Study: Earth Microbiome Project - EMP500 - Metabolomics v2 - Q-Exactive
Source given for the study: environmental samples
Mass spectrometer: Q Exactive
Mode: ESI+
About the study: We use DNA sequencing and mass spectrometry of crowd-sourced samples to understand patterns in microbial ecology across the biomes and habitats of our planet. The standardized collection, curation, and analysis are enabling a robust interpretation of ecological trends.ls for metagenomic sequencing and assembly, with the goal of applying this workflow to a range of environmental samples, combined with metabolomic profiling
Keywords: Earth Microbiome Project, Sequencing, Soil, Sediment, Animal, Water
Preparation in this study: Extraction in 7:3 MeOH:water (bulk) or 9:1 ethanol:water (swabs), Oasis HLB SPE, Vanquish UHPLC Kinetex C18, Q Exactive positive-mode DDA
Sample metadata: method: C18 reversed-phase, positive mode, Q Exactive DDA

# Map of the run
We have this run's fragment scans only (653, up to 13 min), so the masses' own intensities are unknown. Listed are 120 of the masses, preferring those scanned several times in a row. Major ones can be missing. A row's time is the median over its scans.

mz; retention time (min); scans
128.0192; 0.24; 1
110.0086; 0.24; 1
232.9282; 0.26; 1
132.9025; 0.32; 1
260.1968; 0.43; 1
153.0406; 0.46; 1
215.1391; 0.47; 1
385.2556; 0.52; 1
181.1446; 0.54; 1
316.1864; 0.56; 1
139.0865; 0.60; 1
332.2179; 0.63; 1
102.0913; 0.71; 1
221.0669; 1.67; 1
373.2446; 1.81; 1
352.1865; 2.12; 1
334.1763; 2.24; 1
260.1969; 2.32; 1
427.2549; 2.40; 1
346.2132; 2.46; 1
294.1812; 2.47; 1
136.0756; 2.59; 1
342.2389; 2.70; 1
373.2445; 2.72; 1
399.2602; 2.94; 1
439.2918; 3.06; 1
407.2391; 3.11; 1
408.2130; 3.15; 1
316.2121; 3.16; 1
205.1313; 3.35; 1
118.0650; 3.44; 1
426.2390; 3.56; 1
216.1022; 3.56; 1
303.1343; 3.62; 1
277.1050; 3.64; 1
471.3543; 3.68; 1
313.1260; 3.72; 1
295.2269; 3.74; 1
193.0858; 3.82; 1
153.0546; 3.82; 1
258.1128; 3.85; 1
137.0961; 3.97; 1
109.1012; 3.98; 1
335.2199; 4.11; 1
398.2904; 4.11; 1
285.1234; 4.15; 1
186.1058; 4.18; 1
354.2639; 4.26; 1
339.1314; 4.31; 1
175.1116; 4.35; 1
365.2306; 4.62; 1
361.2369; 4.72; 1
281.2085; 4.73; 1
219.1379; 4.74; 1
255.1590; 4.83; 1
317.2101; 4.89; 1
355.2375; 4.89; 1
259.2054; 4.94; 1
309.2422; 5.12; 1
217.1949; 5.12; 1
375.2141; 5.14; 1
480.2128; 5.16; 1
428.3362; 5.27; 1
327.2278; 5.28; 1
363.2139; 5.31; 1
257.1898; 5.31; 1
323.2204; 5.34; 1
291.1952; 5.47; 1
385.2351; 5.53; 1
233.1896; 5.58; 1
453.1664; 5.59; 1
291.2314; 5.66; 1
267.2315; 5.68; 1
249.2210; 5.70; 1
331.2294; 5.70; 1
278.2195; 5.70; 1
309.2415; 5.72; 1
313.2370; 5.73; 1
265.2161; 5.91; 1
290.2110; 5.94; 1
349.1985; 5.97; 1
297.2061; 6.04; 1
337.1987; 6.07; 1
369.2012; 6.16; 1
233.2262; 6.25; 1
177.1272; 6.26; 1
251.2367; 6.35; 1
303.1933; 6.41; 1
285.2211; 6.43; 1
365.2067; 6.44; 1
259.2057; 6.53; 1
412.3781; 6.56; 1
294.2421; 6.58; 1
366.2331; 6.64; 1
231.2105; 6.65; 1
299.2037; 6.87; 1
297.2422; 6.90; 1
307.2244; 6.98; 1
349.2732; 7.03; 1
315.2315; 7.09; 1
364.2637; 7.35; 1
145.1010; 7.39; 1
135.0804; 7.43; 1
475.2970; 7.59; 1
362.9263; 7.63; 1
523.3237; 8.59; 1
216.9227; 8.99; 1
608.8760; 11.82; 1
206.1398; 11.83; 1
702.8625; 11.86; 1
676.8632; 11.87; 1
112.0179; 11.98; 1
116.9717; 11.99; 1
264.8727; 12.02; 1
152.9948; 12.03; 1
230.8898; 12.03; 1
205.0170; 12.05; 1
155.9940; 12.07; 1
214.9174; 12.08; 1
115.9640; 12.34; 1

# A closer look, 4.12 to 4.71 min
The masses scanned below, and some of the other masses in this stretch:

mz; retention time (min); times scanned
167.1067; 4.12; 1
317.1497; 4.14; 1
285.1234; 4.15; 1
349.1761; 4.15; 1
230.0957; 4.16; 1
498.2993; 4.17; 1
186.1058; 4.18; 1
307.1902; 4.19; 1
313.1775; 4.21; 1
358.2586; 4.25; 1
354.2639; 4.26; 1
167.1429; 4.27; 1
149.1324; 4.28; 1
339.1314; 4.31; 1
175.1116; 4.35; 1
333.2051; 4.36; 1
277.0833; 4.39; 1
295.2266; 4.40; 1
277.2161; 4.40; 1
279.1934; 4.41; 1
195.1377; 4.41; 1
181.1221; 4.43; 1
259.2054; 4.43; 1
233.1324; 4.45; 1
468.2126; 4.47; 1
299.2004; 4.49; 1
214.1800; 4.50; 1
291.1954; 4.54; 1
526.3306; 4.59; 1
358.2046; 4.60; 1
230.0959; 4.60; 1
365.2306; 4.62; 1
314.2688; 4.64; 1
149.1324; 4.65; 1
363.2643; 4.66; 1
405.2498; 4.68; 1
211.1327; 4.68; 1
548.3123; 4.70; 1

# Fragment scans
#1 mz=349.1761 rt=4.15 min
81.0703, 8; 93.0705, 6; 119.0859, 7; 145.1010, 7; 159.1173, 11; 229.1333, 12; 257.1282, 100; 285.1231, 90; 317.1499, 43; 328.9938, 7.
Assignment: C18H25N2O5+; most likely C18H24N2O5 as [M+H]+. No structure assigned.
Peak assignments:
317.1499 C17H21N2O4+ loss of CH4O
285.1231 C16H17N2O3+
257.1282 C15H17N2O2+ loss of C3H8O3
229.1333 C14H17N2O+
159.1173 C12H15+
145.1010 C11H13+
119.0859 C9H11+
93.0705 C7H9+
81.0703 C6H9+

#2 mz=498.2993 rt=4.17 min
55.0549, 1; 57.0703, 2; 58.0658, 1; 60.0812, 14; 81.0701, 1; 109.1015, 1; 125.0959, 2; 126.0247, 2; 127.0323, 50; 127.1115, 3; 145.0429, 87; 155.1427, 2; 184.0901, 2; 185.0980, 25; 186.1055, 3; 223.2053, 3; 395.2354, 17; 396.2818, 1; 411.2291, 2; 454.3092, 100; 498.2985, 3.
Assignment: Candidate ion formulas, none certain: C25H44N3O5S+, score 0.50. Losses from the precursor: CO2 to 454.3092. Fragments with one fitting formula: 60.0812 C3H10N+.

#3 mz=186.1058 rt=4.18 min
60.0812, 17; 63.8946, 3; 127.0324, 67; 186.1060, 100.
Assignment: Composition C8H16N3S+; not identified further. Possibly formed in the source.
Peak assignments:
186.1060 precursor
127.0324 C5H7N2S+ loss of C3H9N
60.0812 C3H10N+

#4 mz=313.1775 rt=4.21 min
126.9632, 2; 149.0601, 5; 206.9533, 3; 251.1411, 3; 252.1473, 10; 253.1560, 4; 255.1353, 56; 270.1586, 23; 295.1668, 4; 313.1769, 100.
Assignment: Tentative composition C18H26NaO3+.
Peak assignments:
313.1769 precursor
295.1668 C18H24NaO2+ loss of H2O
270.1586 C16H23NaO2+•
255.1353 C15H20NaO2+ loss of C3H6O
253.1560 C16H22NaO+ loss of C2H4O2
252.1473 C16H21NaO+•
251.1411 C16H20NaO+ loss of C2H6O2
149.0601 C9H9O2+

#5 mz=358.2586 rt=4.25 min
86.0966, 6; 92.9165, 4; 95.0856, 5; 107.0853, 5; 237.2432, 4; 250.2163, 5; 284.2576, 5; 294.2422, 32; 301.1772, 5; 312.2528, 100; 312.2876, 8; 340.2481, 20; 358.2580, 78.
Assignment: C19H36NO5+; most likely C19H35NO5 as [M+H]+. No structure assigned.
Peak assignments:
358.2580 precursor
340.2481 C19H34NO4+ loss of H2O
312.2528 C18H34NO3+ loss of CH2O2
294.2422 C18H32NO2+ loss of CH2O2 + H2O
284.2576 C17H34NO2+ loss of C2H2O3
250.2163 C16H28NO+
107.0853 C8H11+
95.0856 C7H11+
86.0966 C5H12N+

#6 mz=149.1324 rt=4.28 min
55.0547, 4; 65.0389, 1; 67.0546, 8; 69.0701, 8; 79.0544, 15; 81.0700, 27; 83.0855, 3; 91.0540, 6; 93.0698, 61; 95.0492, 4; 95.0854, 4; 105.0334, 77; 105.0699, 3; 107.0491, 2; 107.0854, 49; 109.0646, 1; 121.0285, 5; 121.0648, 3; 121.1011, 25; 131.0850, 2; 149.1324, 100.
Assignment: Composition C11H17+; not identified further.
Peak assignments:
149.1324 precursor
121.1011 C9H13+ loss of C2H4
107.0854 C8H11+ loss of C3H6
95.0854 C7H11+ loss of C4H6
93.0698 C7H9+ loss of C4H8
91.0540 C7H7+ loss of C4H10
81.0700 C6H9+ loss of C5H8
79.0544 C6H7+ loss of C5H10
69.0701 C5H9+ loss of C6H8
67.0546 C5H7+ loss of C6H10
55.0547 C4H7+ loss of C7H10

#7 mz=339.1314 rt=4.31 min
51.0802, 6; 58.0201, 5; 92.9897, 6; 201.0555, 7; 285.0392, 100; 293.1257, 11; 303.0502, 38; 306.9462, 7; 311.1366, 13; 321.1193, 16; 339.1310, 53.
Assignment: Composition C17H20N2NaO4+; not identified further. This ion alone may not settle the call. Much of the strong signal is not assigned to this ion.

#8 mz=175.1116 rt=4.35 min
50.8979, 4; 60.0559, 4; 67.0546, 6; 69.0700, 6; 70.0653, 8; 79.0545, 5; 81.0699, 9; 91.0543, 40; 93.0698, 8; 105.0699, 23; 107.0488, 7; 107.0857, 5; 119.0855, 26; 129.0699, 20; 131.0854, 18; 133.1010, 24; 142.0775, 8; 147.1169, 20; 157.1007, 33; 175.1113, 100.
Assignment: Losses from the precursor: H2O to 157.1007, CO to 147.1169, C2H2O to 133.1010, C2H6O to 129.0699. Fragments with one fitting formula: 157.1007 C12H13+, 147.1169 C11H15+, 133.1010 C10H13+, 131.0854 C10H11+, 129.0699 C10H9+, 119.0855 C9H11+, 107.0857 C8H11+, 107.0488 C7H7O+, 105.0699 C8H9+, 93.0698 C7H9+, 91.0543 C7H7+, 81.0699 C6H9+, 79.0545 C6H7+, 69.0700 C5H9+, 67.0546 C5H7+.

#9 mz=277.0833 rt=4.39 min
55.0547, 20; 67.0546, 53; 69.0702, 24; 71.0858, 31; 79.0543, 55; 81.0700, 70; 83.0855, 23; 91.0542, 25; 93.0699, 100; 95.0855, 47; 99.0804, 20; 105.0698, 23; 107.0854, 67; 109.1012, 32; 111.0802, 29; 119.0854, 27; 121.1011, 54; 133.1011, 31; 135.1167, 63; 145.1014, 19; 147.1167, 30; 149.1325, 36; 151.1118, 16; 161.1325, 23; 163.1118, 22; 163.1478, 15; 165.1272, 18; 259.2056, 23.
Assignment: Candidate ion formulas, none certain: C11H18O6P+, score 0.69. Top candidate: [M+H]+ of C11H17O6P. If C11H18O6P+: assigned product ions: 151.1118 C10H15O+, 147.1167 C11H15+, 145.1014 C11H13+, 135.1167 C10H15+, 133.1011 C10H13+, 121.1011 C9H13+, 119.0854 C9H11+, 111.0802 C7H11O+, 109.1012 C8H13+, 107.0854 C8H11+, 105.0698 C8H9+, 99.0804 C6H11O+, 95.0855 C7H11+, 93.0699 C7H9+, 91.0542 C7H7+, 83.0855 C6H11+, 81.0700 C6H9+, 79.0543 C6H7+, 71.0858 C5H11+, 69.0702 C5H9+, 67.0546 C5H7+, 55.0547 C4H7+.

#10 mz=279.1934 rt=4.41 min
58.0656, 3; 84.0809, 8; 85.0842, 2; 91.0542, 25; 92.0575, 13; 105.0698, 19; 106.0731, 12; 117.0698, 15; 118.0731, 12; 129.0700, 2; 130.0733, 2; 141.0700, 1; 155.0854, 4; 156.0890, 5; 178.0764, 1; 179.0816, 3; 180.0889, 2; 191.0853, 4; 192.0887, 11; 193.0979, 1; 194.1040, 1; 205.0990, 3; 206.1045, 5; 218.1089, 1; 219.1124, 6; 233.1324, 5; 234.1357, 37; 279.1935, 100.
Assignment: Composition C20H24N+; not identified further. The selected precursor is its M+1 isotope peak.

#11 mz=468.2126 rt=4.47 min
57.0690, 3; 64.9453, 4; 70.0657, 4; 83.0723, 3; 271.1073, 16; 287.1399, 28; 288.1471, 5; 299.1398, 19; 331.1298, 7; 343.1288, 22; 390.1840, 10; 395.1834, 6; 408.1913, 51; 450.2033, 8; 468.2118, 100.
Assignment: C25H30N3O6+; most likely C25H29N3O6 as [M+H]+. No structure assigned.
Candidates for C25H29N3O6 [M+H]+, with the chance of each:
0.10 CCC1=C(C)C(=Cc2[nH]c(C=C3NC(=O)C(C)=C3CCC(=O)O)c(CCC(=O)O)c2C)NC1=O (in silico)
0.03 CCC1=C(C)C(=O)NC1=Cc1[nH]c(C=C2NC(=O)C(C)=C2CCC(=O)O)c(CCC(=O)O)c1C (in silico)
0.87 other
Peak assignments:
468.2118 precursor
450.2033 C25H28N3O5+ loss of H2O
408.1913 C23H26N3O4+ loss of C2H4O2
395.1834 C22H25N3O4+•
343.1288 C18H19N2O5+
299.1398 C17H19N2O3+
271.1073 C15H15N2O3+
70.0657 C4H8N+
57.0690 C4H9+

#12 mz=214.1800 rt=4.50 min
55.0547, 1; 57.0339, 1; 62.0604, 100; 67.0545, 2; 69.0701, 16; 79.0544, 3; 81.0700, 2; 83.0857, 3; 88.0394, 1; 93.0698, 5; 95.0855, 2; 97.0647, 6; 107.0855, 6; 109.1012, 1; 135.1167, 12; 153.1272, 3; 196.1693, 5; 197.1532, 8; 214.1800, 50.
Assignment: Composition C12H24NO2+; not identified further.
Peak assignments:
214.1800 precursor
197.1532 C12H21O2+ loss of NH3
196.1693 C12H22NO+ loss of H2O
135.1167 C10H15+
107.0855 C8H11+
97.0647 C6H9O+
93.0698 C7H9+
69.0701 C5H9+
62.0604 C2H8NO+

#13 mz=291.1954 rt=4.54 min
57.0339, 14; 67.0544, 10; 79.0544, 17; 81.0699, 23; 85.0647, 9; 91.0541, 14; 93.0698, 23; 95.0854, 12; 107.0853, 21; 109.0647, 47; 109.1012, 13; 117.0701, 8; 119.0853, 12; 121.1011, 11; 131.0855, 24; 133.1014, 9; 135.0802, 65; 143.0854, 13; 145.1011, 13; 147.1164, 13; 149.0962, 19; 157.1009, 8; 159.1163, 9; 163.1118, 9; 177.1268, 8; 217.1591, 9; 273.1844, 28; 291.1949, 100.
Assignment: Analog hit: FA 18:3;O | [M+H-H2O]+ | delta +13.9793 | +O -H2. Ion formula C18H27O3+. The link is tentative.
Peak assignments:
291.1949 precursor
273.1844 C18H25O2+ loss of H2O
177.1268 C12H17O+
163.1118 C11H15O+
159.1163 C12H15+
157.1009 C12H13+
149.0962 C10H13O+
147.1164 C11H15+
145.1011 C11H13+
143.0854 C11H11+
135.0802 C9H11O+
133.1014 C10H13+
131.0855 C10H11+
121.1011 C9H13+
119.0853 C9H11+
117.0701 C9H9+
109.1012 C8H13+
109.0647 C7H9O+
107.0853 C8H11+
95.0854 C7H11+
93.0698 C7H9+
91.0541 C7H7+
85.0647 C5H9O+
81.0699 C6H9+
79.0544 C6H7+
67.0544 C5H7+

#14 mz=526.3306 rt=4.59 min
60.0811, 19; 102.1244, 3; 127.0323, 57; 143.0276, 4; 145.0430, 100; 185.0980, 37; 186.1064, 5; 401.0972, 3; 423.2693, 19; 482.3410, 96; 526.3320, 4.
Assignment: Candidate ion formulas, none certain: C27H48N3O5S+, score 0.13. Losses from the precursor: CO2 to 482.3410. Fragments with one fitting formula: 60.0811 C3H10N+.

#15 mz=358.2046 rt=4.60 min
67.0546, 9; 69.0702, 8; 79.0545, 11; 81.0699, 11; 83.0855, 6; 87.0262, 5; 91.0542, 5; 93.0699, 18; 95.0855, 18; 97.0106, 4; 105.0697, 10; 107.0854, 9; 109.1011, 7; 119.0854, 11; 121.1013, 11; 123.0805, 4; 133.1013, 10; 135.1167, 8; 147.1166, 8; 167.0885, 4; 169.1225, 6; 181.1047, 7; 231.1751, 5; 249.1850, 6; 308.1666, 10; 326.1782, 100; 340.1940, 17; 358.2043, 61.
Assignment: C18H32NO4S+; most likely C18H31NO4S as [M+H]+. No structure assigned.
Peak assignments:
358.2043 precursor
340.1940 C18H30NO3S+ loss of H2O
326.1782 C17H28NO3S+ loss of CH4O
249.1850 C16H25O2+
231.1751 C16H23O+
181.1047 C11H17S+
169.1225 C10H17O2+
167.0885 C10H15S+
147.1166 C11H15+
135.1167 C10H15+
133.1013 C10H13+
123.0805 C8H11O+
121.1013 C9H13+
119.0854 C9H11+
109.1011 C8H13+
107.0854 C8H11+
105.0697 C8H9+
97.0106 C5H5S+
95.0855 C7H11+
93.0699 C7H9+
91.0542 C7H7+
87.0262 C4H7S+
83.0855 C6H11+
81.0699 C6H9+
79.0545 C6H7+
69.0702 C5H9+
67.0546 C5H7+

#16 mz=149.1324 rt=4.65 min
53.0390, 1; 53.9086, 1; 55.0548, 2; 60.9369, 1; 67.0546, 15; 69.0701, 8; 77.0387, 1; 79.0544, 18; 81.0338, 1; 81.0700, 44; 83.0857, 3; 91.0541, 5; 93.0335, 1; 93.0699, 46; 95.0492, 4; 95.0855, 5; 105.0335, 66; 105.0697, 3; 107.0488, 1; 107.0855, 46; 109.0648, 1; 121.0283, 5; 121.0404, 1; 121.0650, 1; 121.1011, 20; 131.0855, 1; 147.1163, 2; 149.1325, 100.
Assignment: Composition C11H17+; not identified further.
Peak assignments:
149.1325 precursor
121.1011 C9H13+ loss of C2H4
107.0855 C8H11+ loss of C3H6
95.0855 C7H11+ loss of C4H6
93.0699 C7H9+ loss of C4H8
91.0541 C7H7+ loss of C4H10
83.0857 C6H11+ loss of C5H6
81.0700 C6H9+ loss of C5H8
79.0544 C6H7+ loss of C5H10
69.0701 C5H9+ loss of C6H8
67.0546 C5H7+ loss of C6H10

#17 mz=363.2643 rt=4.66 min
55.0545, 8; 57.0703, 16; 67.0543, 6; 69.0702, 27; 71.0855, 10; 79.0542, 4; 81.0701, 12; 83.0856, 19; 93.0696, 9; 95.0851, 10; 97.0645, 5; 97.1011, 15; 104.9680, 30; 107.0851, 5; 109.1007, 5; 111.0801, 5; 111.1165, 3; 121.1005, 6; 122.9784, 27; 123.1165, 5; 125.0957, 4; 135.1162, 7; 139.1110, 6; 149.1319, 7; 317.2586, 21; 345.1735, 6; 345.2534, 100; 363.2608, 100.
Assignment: Losses from the precursor: H2O to 345.2534, CH2O2 to 317.2586. Fragments with one fitting formula: 109.1007 C8H13+, 107.0851 C8H11+, 97.1011 C7H13+, 97.0645 C6H9O+, 95.0851 C7H11+, 93.0696 C7H9+, 83.0856 C6H11+, 81.0701 C6H9+, 71.0855 C5H11+, 69.0702 C5H9+, 67.0543 C5H7+, 57.0703 C4H9+, 55.0545 C4H7+.

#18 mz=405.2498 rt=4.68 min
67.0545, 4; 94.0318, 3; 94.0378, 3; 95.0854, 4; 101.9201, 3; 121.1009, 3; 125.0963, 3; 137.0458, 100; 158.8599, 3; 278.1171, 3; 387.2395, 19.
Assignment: C21H33N4O4+; most likely C21H32N4O4 as [M+H]+. No structure assigned.
Candidates for C21H32N4O4 [M+H]+, with the chance of each:
0.07 O=C(O)CCCCCCCCCCCCCCC(=O)n1cnc2c(=O)[nH]cnc21 (in silico)
0.03 CCCCCCC(C(=O)CCCCCCCC(=O)O)n1cnc2c(=O)[nH]cnc21 (in silico)
0.90 other
Peak assignments:
387.2395 C21H31N4O3+ loss of H2O
137.0458 C5H5N4O+
67.0545 C5H7+

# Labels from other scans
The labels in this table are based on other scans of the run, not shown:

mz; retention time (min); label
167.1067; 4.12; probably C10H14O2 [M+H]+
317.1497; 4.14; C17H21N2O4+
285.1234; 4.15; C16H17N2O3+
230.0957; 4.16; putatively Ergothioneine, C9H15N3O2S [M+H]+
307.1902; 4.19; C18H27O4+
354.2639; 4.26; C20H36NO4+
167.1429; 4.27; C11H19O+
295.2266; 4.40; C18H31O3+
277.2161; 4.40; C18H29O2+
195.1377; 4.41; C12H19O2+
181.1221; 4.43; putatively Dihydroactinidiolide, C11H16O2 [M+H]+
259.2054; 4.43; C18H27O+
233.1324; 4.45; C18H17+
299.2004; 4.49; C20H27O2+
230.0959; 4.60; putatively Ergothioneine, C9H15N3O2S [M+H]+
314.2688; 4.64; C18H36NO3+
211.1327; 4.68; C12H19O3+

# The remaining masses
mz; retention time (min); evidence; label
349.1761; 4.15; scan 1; probably C18H24N2O5 [M+H]+
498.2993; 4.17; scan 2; unlabelled
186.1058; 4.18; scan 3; C8H16N3S+
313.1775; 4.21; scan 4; tentatively C18H26NaO3+
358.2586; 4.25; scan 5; probably C19H35NO5 [M+H]+
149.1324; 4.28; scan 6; C11H17+
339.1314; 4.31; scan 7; probably C17H20N2NaO4+ (the spectrum may be mixed)
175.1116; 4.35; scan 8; unlabelled
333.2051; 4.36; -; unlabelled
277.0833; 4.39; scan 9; unlabelled
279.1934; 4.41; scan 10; perhaps an isotope peak of C20H24N+
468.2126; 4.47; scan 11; probably C25H29N3O6 [M+H]+
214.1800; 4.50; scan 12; C12H24NO2+
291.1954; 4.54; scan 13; C18H27O3+
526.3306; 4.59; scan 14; unlabelled
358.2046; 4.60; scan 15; probably C18H31NO4S [M+H]+
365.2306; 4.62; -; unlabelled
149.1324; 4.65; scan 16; C11H17+
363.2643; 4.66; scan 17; unlabelled
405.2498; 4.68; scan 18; probably C21H32N4O4 [M+H]+
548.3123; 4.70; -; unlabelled